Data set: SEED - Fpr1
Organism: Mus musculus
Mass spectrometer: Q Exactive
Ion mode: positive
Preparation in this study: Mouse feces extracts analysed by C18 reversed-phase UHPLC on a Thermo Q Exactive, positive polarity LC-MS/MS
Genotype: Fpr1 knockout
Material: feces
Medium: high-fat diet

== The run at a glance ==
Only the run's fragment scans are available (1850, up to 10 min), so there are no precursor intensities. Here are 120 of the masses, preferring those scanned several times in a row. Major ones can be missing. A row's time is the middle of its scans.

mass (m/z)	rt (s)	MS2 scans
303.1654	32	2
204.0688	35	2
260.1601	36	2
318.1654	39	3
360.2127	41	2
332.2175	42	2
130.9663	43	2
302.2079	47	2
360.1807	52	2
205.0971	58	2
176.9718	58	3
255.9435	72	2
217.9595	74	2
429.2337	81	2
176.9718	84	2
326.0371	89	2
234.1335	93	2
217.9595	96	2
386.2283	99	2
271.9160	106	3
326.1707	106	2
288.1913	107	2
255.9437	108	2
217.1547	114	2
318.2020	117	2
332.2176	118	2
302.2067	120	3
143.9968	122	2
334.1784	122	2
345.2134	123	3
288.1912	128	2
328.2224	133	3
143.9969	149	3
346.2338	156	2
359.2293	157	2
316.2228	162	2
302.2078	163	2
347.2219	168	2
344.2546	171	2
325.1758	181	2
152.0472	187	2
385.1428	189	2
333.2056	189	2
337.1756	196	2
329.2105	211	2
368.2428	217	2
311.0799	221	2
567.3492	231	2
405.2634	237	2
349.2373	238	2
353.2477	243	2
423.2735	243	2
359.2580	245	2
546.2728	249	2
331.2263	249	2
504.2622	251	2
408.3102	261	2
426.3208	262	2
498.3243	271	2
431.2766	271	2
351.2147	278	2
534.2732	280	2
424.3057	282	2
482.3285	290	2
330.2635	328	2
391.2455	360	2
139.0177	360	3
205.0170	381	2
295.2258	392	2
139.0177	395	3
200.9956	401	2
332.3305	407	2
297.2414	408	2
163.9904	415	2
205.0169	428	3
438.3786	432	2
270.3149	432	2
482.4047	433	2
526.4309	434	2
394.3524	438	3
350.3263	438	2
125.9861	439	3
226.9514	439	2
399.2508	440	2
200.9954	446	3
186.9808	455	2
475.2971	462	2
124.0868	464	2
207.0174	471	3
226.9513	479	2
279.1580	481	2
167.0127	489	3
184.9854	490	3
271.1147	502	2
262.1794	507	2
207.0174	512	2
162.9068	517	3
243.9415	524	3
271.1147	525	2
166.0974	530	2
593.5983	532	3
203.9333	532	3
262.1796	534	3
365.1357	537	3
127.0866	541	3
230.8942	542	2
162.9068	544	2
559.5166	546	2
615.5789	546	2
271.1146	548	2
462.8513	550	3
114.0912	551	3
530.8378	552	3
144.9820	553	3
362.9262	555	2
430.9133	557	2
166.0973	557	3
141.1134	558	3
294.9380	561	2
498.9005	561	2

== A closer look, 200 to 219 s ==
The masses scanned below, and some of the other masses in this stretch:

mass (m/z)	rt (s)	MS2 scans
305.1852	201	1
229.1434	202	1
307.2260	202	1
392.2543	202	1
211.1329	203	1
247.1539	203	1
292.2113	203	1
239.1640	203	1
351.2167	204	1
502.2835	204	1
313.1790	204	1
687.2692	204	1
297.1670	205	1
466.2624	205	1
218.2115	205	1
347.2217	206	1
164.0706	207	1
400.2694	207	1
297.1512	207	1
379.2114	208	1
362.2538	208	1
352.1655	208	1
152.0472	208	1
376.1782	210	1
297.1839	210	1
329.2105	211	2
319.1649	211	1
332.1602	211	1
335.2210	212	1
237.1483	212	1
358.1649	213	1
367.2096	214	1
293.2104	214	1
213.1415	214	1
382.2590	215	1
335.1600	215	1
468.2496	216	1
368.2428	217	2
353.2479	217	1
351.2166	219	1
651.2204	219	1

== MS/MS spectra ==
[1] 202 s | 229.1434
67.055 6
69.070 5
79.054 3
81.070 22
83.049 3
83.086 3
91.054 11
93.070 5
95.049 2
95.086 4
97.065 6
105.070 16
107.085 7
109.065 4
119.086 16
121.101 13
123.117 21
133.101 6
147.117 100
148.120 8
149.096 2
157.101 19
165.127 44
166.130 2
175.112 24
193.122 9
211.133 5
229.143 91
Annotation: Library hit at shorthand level: FA 12:2;O2 | C12H20O4 | [M+H]+.
Peak formulas, by exact mass:
- 67.055 = C5H7+
- 69.070 = C5H9+
- 79.054 = C6H7+
- 81.070 = C6H9+
- 83.049 = C5H7O+
- 83.086 = C6H11+
- 91.054 = C7H7+
- 93.070 = C7H9+
- 95.049 = C6H7O+
- 95.086 = C7H11+
- 97.065 = C6H9O+
- 105.070 = C8H9+
- 107.085 = C8H11+
- 109.065 = C7H9O+
- 119.086 = C9H11+
- 121.101 = C9H13+
- 123.117 = C9H15+
- 133.101 = C10H13+
- 147.117 = C11H15+
- 157.101 = C12H13+
- 165.127 = C11H17O+
- 175.112 = C12H15O+
- 193.122 = C12H17O2+
- 229.143 = precursor

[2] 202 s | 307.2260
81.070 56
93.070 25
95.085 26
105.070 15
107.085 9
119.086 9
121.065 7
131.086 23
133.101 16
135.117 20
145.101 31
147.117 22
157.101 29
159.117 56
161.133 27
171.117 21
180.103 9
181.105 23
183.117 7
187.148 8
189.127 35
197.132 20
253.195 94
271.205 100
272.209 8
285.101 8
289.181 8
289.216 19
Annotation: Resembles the [M+H-H2O]+ spectrum of aphidicolin (CC1(CO)C(O)CCC2(C)C1CCC1CC3CC12CCC3(O)CO, m/z 321.2424); the precursor differs by -CH2. 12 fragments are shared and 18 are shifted. That gives C19H31O3+. Treat the relationship as a lead only.
Peak formulas, by exact mass:
- 81.070 = C6H9+
- 93.070 = C7H9+
- 95.085 = C7H11+
- 105.070 = C8H9+
- 107.085 = C8H11+
- 119.086 = C9H11+
- 131.086 = C10H11+
- 133.101 = C10H13+
- 135.117 = C10H15+
- 145.101 = C11H13+
- 147.117 = C11H15+
- 157.101 = C12H13+
- 159.117 = C12H15+
- 161.133 = C12H17+
- 187.148 = C14H19+
- 189.127 = C13H17O+
- 253.195 = C19H25+
- 271.205 = C19H27O+
- 289.216 = C19H29O2+

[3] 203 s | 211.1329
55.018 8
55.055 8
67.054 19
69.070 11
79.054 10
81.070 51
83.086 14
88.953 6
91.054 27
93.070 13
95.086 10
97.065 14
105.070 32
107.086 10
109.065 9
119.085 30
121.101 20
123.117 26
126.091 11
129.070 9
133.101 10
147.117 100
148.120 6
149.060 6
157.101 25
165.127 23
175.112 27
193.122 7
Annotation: Appears at about the same time as scan 1, and together they fit one molecule, C12H20O4, as [M+H]+ there and [M+H-H2O]+ here. The ion is then C12H19O3+.
Peak formulas, by exact mass:
- 55.018 = C3H3O+
- 55.055 = C4H7+
- 67.054 = C5H7+
- 69.070 = C5H9+
- 79.054 = C6H7+
- 81.070 = C6H9+
- 83.086 = C6H11+
- 91.054 = C7H7+
- 93.070 = C7H9+
- 95.086 = C7H11+
- 97.065 = C6H9O+
- 105.070 = C8H9+
- 107.086 = C8H11+
- 109.065 = C7H9O+
- 119.085 = C9H11+
- 121.101 = C9H13+
- 123.117 = C9H15+
- 129.070 = C10H9+
- 133.101 = C10H13+
- 147.117 = C11H15+
- 149.060 = C9H9O2+
- 157.101 = C12H13+
- 165.127 = C11H17O+
- 175.112 = C12H15O+
- 193.122 = C12H17O2+

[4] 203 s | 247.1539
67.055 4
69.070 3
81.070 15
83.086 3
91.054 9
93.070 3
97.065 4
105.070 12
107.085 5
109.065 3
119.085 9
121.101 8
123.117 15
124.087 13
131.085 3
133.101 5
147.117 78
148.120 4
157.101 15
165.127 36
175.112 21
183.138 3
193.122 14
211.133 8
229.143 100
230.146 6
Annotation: Likely formula C12H22O5 ([M+H]+, ion C12H23O5+). (p = 1.00).
Chance of each structure for C12H22O5 [M+H]+:
- 3-hydroxydodecanedioic acid, O=C(O)CCCCCCCCC(O)CC(=O)O: 0.43
- 6-hydroxydodecanedioic acid, O=C(O)CCCCCC(O)CCCCC(=O)O: 0.08
- 5-hydroxydodecanedioic acid, O=C(O)CCCCCCC(O)CCCC(=O)O: 0.05
- not listed: 0.44
Peak formulas, by exact mass:
- 81.070 = C6H9+
- 91.054 = C7H7+
- 97.065 = C6H9O+
- 105.070 = C8H9+
- 107.085 = C8H11+
- 119.085 = C9H11+
- 121.101 = C9H13+
- 123.117 = C9H15+
- 133.101 = C10H13+
- 147.117 = C11H15+
- 157.101 = C12H13+
- 165.127 = C11H17O+
- 175.112 = C12H15O+
- 193.122 = C12H17O2+
- 211.133 = C12H19O3+
- 229.143 = C12H21O4+

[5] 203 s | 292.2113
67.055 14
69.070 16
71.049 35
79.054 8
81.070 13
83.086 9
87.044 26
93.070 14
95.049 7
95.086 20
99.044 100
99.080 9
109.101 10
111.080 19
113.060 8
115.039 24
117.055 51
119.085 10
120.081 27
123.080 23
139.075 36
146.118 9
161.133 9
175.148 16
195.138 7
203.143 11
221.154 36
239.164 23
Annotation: Ion formula C14H30NO5+; adduct and structure open. (p = 1.00).
Peak formulas, by exact mass:
- 67.055 = C5H7+
- 69.070 = C5H9+
- 71.049 = C4H7O+
- 79.054 = C6H7+
- 81.070 = C6H9+
- 83.086 = C6H11+
- 87.044 = C4H7O2+
- 93.070 = C7H9+
- 95.049 = C6H7O+
- 95.086 = C7H11+
- 99.044 = C5H7O2+
- 99.080 = C6H11O+
- 109.101 = C8H13+
- 111.080 = C7H11O+
- 113.060 = C6H9O2+
- 115.039 = C5H7O3+
- 117.055 = C5H9O3+
- 119.085 = C9H11+
- 123.080 = C8H11O+
- 139.075 = C8H11O2+
- 161.133 = C12H17+
- 175.148 = C13H19+
- 195.138 = C12H19O2+
- 203.143 = C14H19O+
- 221.154 = C14H21O2+
- 239.164 = C14H23O3+

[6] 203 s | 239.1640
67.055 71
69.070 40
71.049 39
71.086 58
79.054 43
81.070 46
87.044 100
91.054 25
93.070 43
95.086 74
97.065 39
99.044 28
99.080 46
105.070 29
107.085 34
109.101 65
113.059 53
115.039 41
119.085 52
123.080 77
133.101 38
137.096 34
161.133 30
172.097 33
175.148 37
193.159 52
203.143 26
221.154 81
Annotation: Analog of 1-methyl-4-(6-methylhept-5-en-2-yl)-2,3-dioxabicyclo[2.2.2]oct-5-ene (CC(C)=CCCC(C)C12C=CC(C)(CC1)OO2); mass difference +1.9793, +O -CH2. (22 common, 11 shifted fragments) So [M+H]+ of C14H22O3. The link is tentative.
Peak formulas, by exact mass:
- 67.055 = C5H7+
- 69.070 = C5H9+
- 71.049 = C4H7O+
- 79.054 = C6H7+
- 81.070 = C6H9+
- 87.044 = C4H7O2+
- 91.054 = C7H7+
- 93.070 = C7H9+
- 95.086 = C7H11+
- 97.065 = C6H9O+
- 99.044 = C5H7O2+
- 99.080 = C6H11O+
- 105.070 = C8H9+
- 107.085 = C8H11+
- 109.101 = C8H13+
- 113.059 = C6H9O2+
- 115.039 = C5H7O3+
- 119.085 = C9H11+
- 123.080 = C8H11O+
- 133.101 = C10H13+
- 137.096 = C9H13O+
- 161.133 = C12H17+
- 175.148 = C13H19+
- 193.159 = C13H21O+
- 203.143 = C14H19O+
- 221.154 = C14H21O2+

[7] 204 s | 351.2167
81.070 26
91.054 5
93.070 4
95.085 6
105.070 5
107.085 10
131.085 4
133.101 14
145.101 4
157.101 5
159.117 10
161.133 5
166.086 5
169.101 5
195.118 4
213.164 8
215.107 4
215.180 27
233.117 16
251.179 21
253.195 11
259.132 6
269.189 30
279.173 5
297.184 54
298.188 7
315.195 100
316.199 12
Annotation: Likely formula C20H30O5 ([M+H]+, ion C20H31O5+). (p = 0.96).
Peak formulas, by exact mass:
- 81.070 = C6H9+
- 91.054 = C7H7+
- 95.085 = C7H11+
- 105.070 = C8H9+
- 107.085 = C8H11+
- 133.101 = C10H13+
- 157.101 = C12H13+
- 159.117 = C12H15+
- 161.133 = C12H17+
- 169.101 = C13H13+
- 213.164 = C16H21+
- 215.180 = C16H23+
- 233.117 = C14H17O3+
- 251.179 = C19H23+
- 253.195 = C19H25+
- 269.189 = C19H25O+
- 279.173 = C20H23O+
- 297.184 = C20H25O2+
- 315.195 = C20H27O3+

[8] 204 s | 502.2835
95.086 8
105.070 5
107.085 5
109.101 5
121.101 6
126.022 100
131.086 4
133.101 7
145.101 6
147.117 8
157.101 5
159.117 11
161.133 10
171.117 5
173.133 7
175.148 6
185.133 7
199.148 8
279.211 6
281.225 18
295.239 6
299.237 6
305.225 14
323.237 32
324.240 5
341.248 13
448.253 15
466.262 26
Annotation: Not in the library, but it fragments like taurohyocholic acid (CC(CCC(=O)NCCS(=O)(=O)O)C1CCC2C3C(O)C(O)C4CC(O)CCC4(C)C3CCC12C) offset by -14.0157 = -CH2. 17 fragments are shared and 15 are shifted. That gives C25H43NO7S ([M+H]+). The link is tentative.
Peak formulas, by exact mass:
- 95.086 = C7H11+
- 105.070 = C8H9+
- 107.085 = C8H11+
- 109.101 = C8H13+
- 126.022 = C2H8NO3S+
- 133.101 = C10H13+
- 145.101 = C11H13+
- 147.117 = C11H15+
- 159.117 = C12H15+
- 161.133 = C12H17+
- 171.117 = C13H15+
- 173.133 = C13H17+
- 175.148 = C13H19+
- 185.133 = C14H17+
- 199.148 = C15H19+
- 305.225 = C23H29+
- 323.237 = C23H31O+
- 341.248 = C23H33O2+
- 448.253 = C25H38NO4S+
- 466.262 = C25H40NO5S+

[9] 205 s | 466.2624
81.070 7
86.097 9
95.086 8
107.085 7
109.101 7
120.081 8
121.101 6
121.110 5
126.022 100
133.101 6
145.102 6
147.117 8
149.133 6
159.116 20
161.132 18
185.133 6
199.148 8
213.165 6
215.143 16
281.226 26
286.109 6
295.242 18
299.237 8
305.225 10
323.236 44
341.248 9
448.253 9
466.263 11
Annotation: Comes out with scan 8, and together they fit one molecule, C25H43NO7S, as [M+H]+ there and [M+H-2H2O]+ here. That would make the ion C25H40NO5S+.
Peak formulas, by exact mass:
- 81.070 = C6H9+
- 86.097 = C5H12N+
- 95.086 = C7H11+
- 107.085 = C8H11+
- 109.101 = C8H13+
- 120.081 = C8H10N+
- 121.101 = C9H13+
- 126.022 = C2H8NO3S+
- 133.101 = C10H13+
- 145.102 = C11H13+
- 147.117 = C11H15+
- 149.133 = C11H17+
- 159.116 = C12H15+
- 161.132 = C12H17+
- 185.133 = C14H17+
- 199.148 = C15H19+
- 213.165 = C16H21+
- 215.143 = C15H19O+
- 281.226 = C21H29+
- 286.109 = C13H20NO4S+
- 295.242 = C22H31+
- 299.237 = C21H31O+
- 305.225 = C23H29+
- 323.236 = C23H31O+
- 341.248 = C23H33O2+
- 448.253 = C25H38NO4S+
- 466.263 = precursor

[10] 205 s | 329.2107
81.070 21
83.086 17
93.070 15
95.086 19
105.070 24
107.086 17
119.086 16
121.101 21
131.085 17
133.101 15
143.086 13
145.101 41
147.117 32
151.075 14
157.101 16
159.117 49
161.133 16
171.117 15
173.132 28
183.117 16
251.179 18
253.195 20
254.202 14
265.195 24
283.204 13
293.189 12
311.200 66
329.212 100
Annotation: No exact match. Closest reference: Gitoxigenin, CC12CCC(O)CC1CCC1C2CCC2(C)C(C3=CC(=O)OC3)C(O)CC12O ([M+H-H2O]+ 373.2373), shifted by -44.0262 (-C2H4O). (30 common, 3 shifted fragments) That gives C21H29O3+. The link is tentative.
Peak formulas, by exact mass:
- 81.070 = C6H9+
- 93.070 = C7H9+
- 95.086 = C7H11+
- 105.070 = C8H9+
- 107.086 = C8H11+
- 119.086 = C9H11+
- 121.101 = C9H13+
- 131.085 = C10H11+
- 133.101 = C10H13+
- 143.086 = C11H11+
- 145.101 = C11H13+
- 147.117 = C11H15+
- 157.101 = C12H13+
- 159.117 = C12H15+
- 161.133 = C12H17+
- 171.117 = C13H15+
- 173.132 = C13H17+
- 183.117 = C14H15+
- 265.195 = C20H25+
- 293.189 = C21H25O+
- 311.200 = C21H27O2+
- 329.212 = precursor

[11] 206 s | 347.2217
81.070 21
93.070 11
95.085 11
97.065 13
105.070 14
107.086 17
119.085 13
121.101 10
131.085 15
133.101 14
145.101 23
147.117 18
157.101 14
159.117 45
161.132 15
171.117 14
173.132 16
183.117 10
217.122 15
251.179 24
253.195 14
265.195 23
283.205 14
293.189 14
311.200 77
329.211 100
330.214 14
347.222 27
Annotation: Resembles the [M+H]+ spectrum of Digitoxigenin (CC12CCC(O)CC1CCC1C2CCC2(C)C(C3=CC(=O)OC3)CCC12O, m/z 375.2530); the precursor differs by -C2H4. 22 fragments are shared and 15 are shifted. Formula C21H30O4, [M+H]+. The formula is firmer than the structure.
Peak formulas, by exact mass:
- 81.070 = C6H9+
- 93.070 = C7H9+
- 95.085 = C7H11+
- 105.070 = C8H9+
- 107.086 = C8H11+
- 119.085 = C9H11+
- 121.101 = C9H13+
- 131.085 = C10H11+
- 133.101 = C10H13+
- 145.101 = C11H13+
- 147.117 = C11H15+
- 157.101 = C12H13+
- 159.117 = C12H15+
- 161.132 = C12H17+
- 171.117 = C13H15+
- 173.132 = C13H17+
- 183.117 = C14H15+
- 217.122 = C14H17O2+
- 251.179 = C19H23+
- 265.195 = C20H25+
- 293.189 = C21H25O+
- 311.200 = C21H27O2+
- 329.211 = C21H29O3+
- 347.222 = precursor

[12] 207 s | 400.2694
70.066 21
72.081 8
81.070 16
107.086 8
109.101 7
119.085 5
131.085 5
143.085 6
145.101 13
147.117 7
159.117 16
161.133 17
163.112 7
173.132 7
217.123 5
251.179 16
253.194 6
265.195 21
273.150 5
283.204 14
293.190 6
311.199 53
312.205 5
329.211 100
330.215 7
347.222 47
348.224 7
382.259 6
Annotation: Ion formula C21H38NO6+; adduct and structure open. (p = 0.92). Likely class: Steroids and steroid derivatives.
Peak formulas, by exact mass:
- 81.070 = C6H9+
- 107.086 = C8H11+
- 109.101 = C8H13+
- 119.085 = C9H11+
- 131.085 = C10H11+
- 143.085 = C11H11+
- 145.101 = C11H13+
- 147.117 = C11H15+
- 159.117 = C12H15+
- 161.133 = C12H17+
- 163.112 = C11H15O+
- 173.132 = C13H17+
- 217.123 = C14H17O2+
- 251.179 = C19H23+
- 253.194 = C19H25+
- 265.195 = C20H25+
- 283.204 = C20H27O+
- 311.199 = C21H27O2+
- 329.211 = C21H29O3+
- 347.222 = C21H31O4+
- 382.259 = C21H36NO5+

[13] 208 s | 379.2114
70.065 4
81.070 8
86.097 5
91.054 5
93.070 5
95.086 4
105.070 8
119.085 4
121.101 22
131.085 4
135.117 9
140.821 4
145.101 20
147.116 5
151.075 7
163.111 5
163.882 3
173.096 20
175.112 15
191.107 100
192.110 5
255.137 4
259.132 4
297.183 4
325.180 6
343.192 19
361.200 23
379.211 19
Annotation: Ion formula C21H31O6+; adduct and structure open. (p = 0.98).
Peak formulas, by exact mass:
- 81.070 = C6H9+
- 91.054 = C7H7+
- 93.070 = C7H9+
- 105.070 = C8H9+
- 119.085 = C9H11+
- 121.101 = C9H13+
- 131.085 = C10H11+
- 135.117 = C10H15+
- 145.101 = C11H13+
- 147.116 = C11H15+
- 151.075 = C9H11O2+
- 163.111 = C11H15O+
- 173.096 = C12H13O+
- 175.112 = C12H15O+
- 191.107 = C12H15O2+
- 325.180 = C21H25O3+
- 343.192 = C21H27O4+
- 361.200 = C21H29O5+
- 379.211 = precursor

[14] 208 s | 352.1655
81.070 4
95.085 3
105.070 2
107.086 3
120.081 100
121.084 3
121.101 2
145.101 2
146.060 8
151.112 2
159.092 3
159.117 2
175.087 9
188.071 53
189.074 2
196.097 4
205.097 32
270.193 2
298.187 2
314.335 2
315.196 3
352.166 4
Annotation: Level 2: H-phe-trp-oh | C20H21N3O3 | [M+H]+ | NC(Cc1ccccc1)C(=O)NC(Cc1c[nH]c2ccccc12)C(=O)O.
Peak formulas, by exact mass:
- 120.081 = C8H10N+ phenylalanine immonium
- 146.060 = C9H8NO+
- 159.092 = C10H11N2+ tryptophan immonium
- 175.087 = C10H11N2O+
- 188.071 = C11H10NO2+ (*C(Cc1c[nH]c2ccccc12)C(=O)O)
- 205.097 = C11H13N2O2+ (*NC(Cc1c[nH]c2ccccc12)C(=O)O)
- 352.166 = precursor

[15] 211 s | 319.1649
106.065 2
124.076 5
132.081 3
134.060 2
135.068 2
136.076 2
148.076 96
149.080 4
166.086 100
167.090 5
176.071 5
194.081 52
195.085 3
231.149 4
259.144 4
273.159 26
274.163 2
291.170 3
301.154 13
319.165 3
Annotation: Likely formula C17H22N2O4 ([M+H]+, ion C17H23N2O4+). (p = 0.96).
Peak formulas, by exact mass:
- 124.076 = C7H10NO+
- 148.076 = C9H10NO+
- 166.086 = C9H12NO2+
- 176.071 = C10H10NO2+
- 194.081 = C10H12NO3+
- 231.149 = C14H19N2O+
- 273.159 = C16H21N2O2+
- 301.154 = C17H21N2O3+
- 319.165 = precursor

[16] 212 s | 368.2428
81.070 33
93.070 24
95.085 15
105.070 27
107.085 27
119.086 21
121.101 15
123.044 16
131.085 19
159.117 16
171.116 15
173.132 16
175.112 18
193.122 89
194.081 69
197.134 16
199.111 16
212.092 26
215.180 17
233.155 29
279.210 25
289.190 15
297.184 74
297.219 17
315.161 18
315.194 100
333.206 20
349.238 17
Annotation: Ion formula C20H34NO5+; adduct and structure open. (p = 0.98).
Peak formulas, by exact mass:
- 81.070 = C6H9+
- 93.070 = C7H9+
- 95.085 = C7H11+
- 105.070 = C8H9+
- 107.085 = C8H11+
- 119.086 = C9H11+
- 121.101 = C9H13+
- 123.044 = C7H7O2+
- 131.085 = C10H11+
- 159.117 = C12H15+
- 171.116 = C13H15+
- 173.132 = C13H17+
- 175.112 = C12H15O+
- 193.122 = C12H17O2+
- 194.081 = C10H12NO3+
- 199.111 = C14H15O+
- 212.092 = C10H14NO4+
- 215.180 = C16H23+
- 233.155 = C15H21O2+
- 297.184 = C20H25O2+
- 315.194 = C20H27O3+
- 333.206 = C20H29O4+

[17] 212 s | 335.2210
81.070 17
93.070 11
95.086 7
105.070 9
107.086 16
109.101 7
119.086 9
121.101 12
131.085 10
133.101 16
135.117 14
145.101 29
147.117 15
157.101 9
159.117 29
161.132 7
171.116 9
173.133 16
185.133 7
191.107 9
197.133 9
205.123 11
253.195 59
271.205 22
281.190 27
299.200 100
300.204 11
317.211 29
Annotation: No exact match. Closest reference: 12-Ketolithocholic acid, CC(CCC(=O)O)C1CCC2C3CCC4CC(O)CCC4(C)C3CC(=O)C12C ([M+H]+ 391.2843), shifted by -56.0626 (-C4H8). 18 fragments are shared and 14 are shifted. Likely C20H30O4, observed as [M+H]+. The link is tentative.
Peak formulas, by exact mass:
- 81.070 = C6H9+
- 93.070 = C7H9+
- 95.086 = C7H11+
- 105.070 = C8H9+
- 107.086 = C8H11+
- 109.101 = C8H13+
- 119.086 = C9H11+
- 121.101 = C9H13+
- 131.085 = C10H11+
- 133.101 = C10H13+
- 135.117 = C10H15+
- 145.101 = C11H13+
- 147.117 = C11H15+
- 157.101 = C12H13+
- 159.117 = C12H15+
- 161.132 = C12H17+
- 171.116 = C13H15+
- 173.133 = C13H17+
- 185.133 = C14H17+
- 205.123 = C13H17O2+
- 253.195 = C19H25+
- 271.205 = C19H27O+
- 281.190 = C20H25O+
- 299.200 = C20H27O2+
- 317.211 = C20H29O3+

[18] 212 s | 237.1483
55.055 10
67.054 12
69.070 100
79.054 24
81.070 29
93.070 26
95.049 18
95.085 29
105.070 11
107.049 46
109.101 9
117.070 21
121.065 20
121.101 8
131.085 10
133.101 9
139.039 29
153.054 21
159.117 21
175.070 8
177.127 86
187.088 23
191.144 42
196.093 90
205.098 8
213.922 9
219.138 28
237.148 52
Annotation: Ion formula C14H21O3+; adduct and structure open. (p = 1.00).
Peak formulas, by exact mass:
- 55.055 = C4H7+
- 67.054 = C5H7+
- 69.070 = C5H9+
- 79.054 = C6H7+
- 81.070 = C6H9+
- 93.070 = C7H9+
- 95.049 = C6H7O+
- 95.085 = C7H11+
- 105.070 = C8H9+
- 107.049 = C7H7O+
- 109.101 = C8H13+
- 117.070 = C9H9+
- 121.065 = C8H9O+
- 121.101 = C9H13+
- 131.085 = C10H11+
- 133.101 = C10H13+
- 139.039 = C7H7O3+
- 153.054 = C8H9O3+
- 159.117 = C12H15+
- 177.127 = C12H17O+
- 191.144 = C13H19O+
- 219.138 = C14H19O2+
- 237.148 = precursor

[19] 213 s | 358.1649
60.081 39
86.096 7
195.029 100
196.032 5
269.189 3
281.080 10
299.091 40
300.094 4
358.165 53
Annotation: Best ion formula, uncertain: C20H24NO5+. (p = 0.63).
Peak formulas, by exact mass:
- 60.081 = C3H10N+
- 86.096 = C5H12N+
- 195.029 = C9H7O5+
- 281.080 = C17H13O4+
- 299.091 = C17H15O5+
- 358.165 = precursor

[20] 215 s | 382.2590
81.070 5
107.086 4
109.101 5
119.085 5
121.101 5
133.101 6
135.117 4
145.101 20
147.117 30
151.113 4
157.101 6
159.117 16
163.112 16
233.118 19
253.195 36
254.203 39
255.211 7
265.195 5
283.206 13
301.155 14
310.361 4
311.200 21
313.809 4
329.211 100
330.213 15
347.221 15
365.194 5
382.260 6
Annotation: Likely formula C21H32O5 ([M+NH4]+, ion C21H36NO5+). (p = 0.92). Likely class: Steroids and steroid derivatives.
Peak formulas, by exact mass:
- 81.070 = C6H9+
- 107.086 = C8H11+
- 109.101 = C8H13+
- 119.085 = C9H11+
- 121.101 = C9H13+
- 133.101 = C10H13+
- 135.117 = C10H15+
- 145.101 = C11H13+
- 147.117 = C11H15+
- 157.101 = C12H13+
- 159.117 = C12H15+
- 163.112 = C11H15O+
- 253.195 = C19H25+
- 254.203 = C19H26+•
- 255.211 = C19H27+
- 265.195 = C20H25+
- 283.206 = C20H27O+
- 311.200 = C21H27O2+
- 329.211 = C21H29O3+
- 347.221 = C21H31O4+
- 382.260 = precursor

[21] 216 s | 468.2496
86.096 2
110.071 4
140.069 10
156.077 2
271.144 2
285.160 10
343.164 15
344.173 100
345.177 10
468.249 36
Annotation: Ion formula C26H34N3O5+; adduct and structure open. Possibly formed in the source. (p = 0.92).
Peak formulas, by exact mass:
- 285.160 = C17H21N2O2+
- 343.164 = C19H23N2O4+
- 344.173 = C19H24N2O4+•
- 468.249 = precursor

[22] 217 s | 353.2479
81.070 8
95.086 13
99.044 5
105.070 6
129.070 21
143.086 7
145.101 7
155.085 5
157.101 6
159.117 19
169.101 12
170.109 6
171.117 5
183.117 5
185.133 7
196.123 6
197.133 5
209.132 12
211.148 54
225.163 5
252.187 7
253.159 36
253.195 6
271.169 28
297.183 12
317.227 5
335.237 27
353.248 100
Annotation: Ion formula C24H33O2+; adduct and structure open. (p = 0.94).
Peak formulas, by exact mass:
- 81.070 = C6H9+
- 95.086 = C7H11+
- 99.044 = C5H7O2+
- 105.070 = C8H9+
- 129.070 = C10H9+
- 143.086 = C11H11+
- 145.101 = C11H13+
- 155.085 = C12H11+
- 157.101 = C12H13+
- 159.117 = C12H15+
- 169.101 = C13H13+
- 170.109 = C13H14+•
- 171.117 = C13H15+
- 183.117 = C14H15+
- 185.133 = C14H17+
- 197.133 = C15H17+
- 209.132 = C16H17+
- 211.148 = C16H19+
- 225.163 = C17H21+
- 252.187 = C19H24+•
- 253.159 = C18H21O+
- 253.195 = C19H25+
- 271.169 = C18H23O2+
- 317.227 = C24H29+
- 335.237 = C24H31O+
- 353.248 = precursor

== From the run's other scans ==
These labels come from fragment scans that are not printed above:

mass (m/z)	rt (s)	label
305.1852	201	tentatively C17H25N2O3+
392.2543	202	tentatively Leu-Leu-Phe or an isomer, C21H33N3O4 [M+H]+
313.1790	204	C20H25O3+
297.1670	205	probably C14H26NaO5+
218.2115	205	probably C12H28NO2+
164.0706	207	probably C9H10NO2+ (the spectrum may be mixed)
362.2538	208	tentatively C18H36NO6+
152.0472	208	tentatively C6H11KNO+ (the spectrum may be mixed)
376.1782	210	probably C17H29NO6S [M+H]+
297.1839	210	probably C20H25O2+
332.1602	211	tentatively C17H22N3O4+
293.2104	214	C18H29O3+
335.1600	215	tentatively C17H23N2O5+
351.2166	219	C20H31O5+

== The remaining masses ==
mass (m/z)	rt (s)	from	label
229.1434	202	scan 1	putatively FA 12:2;O2, C12H20O4 [M+H]+
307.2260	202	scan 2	C19H31O3+
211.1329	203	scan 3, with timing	probably [M+H-H2O]+ of the molecule that gives 229.1434 (putatively FA 12:2;O2)
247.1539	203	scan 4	probably C12H22O5 [M+H]+
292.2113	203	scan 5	C14H30NO5+
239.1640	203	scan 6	probably C14H22O3 [M+H]+
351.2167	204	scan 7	probably C20H30O5 [M+H]+
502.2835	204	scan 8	probably C25H43NO7S [M+H]+
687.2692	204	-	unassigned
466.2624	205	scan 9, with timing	probably [M+H-2H2O]+ of the molecule that gives 502.2835 (C25H43NO7S)
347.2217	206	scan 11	probably C21H30O4 [M+H]+
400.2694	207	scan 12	C21H38NO6+
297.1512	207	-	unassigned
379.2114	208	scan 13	C21H31O6+
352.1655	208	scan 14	putatively H-phe-trp-oh, C20H21N3O3 [M+H]+
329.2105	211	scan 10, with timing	probably [M+H-H2O]+ of the molecule that gives 347.2217 (C21H30O4)
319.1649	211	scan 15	probably C17H22N2O4 [M+H]+
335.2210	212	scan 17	probably C20H30O4 [M+H]+
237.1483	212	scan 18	C14H21O3+
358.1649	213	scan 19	tentatively C20H24NO5+
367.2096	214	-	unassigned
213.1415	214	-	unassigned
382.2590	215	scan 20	probably C21H32O5 [M+NH4]+
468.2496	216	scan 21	probably C26H34N3O5+
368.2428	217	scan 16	C20H34NO5+
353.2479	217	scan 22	C24H33O2+
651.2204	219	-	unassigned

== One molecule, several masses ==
- At 202 s, 2 masses probably come from one molecule, putatively FA 12:2;O2 (C12H20O4): 229.1434 [M+H]+ and 211.1329 [M+H-H2O]+.
- At 204 s, 2 masses probably come from one molecule, C25H43NO7S: 502.2835 [M+H]+ and 466.2624 [M+H-2H2O]+.
- At 206 s, 2 masses probably come from one molecule, C21H30O4: 347.2217 [M+H]+ and 329.2105 [M+H-H2O]+.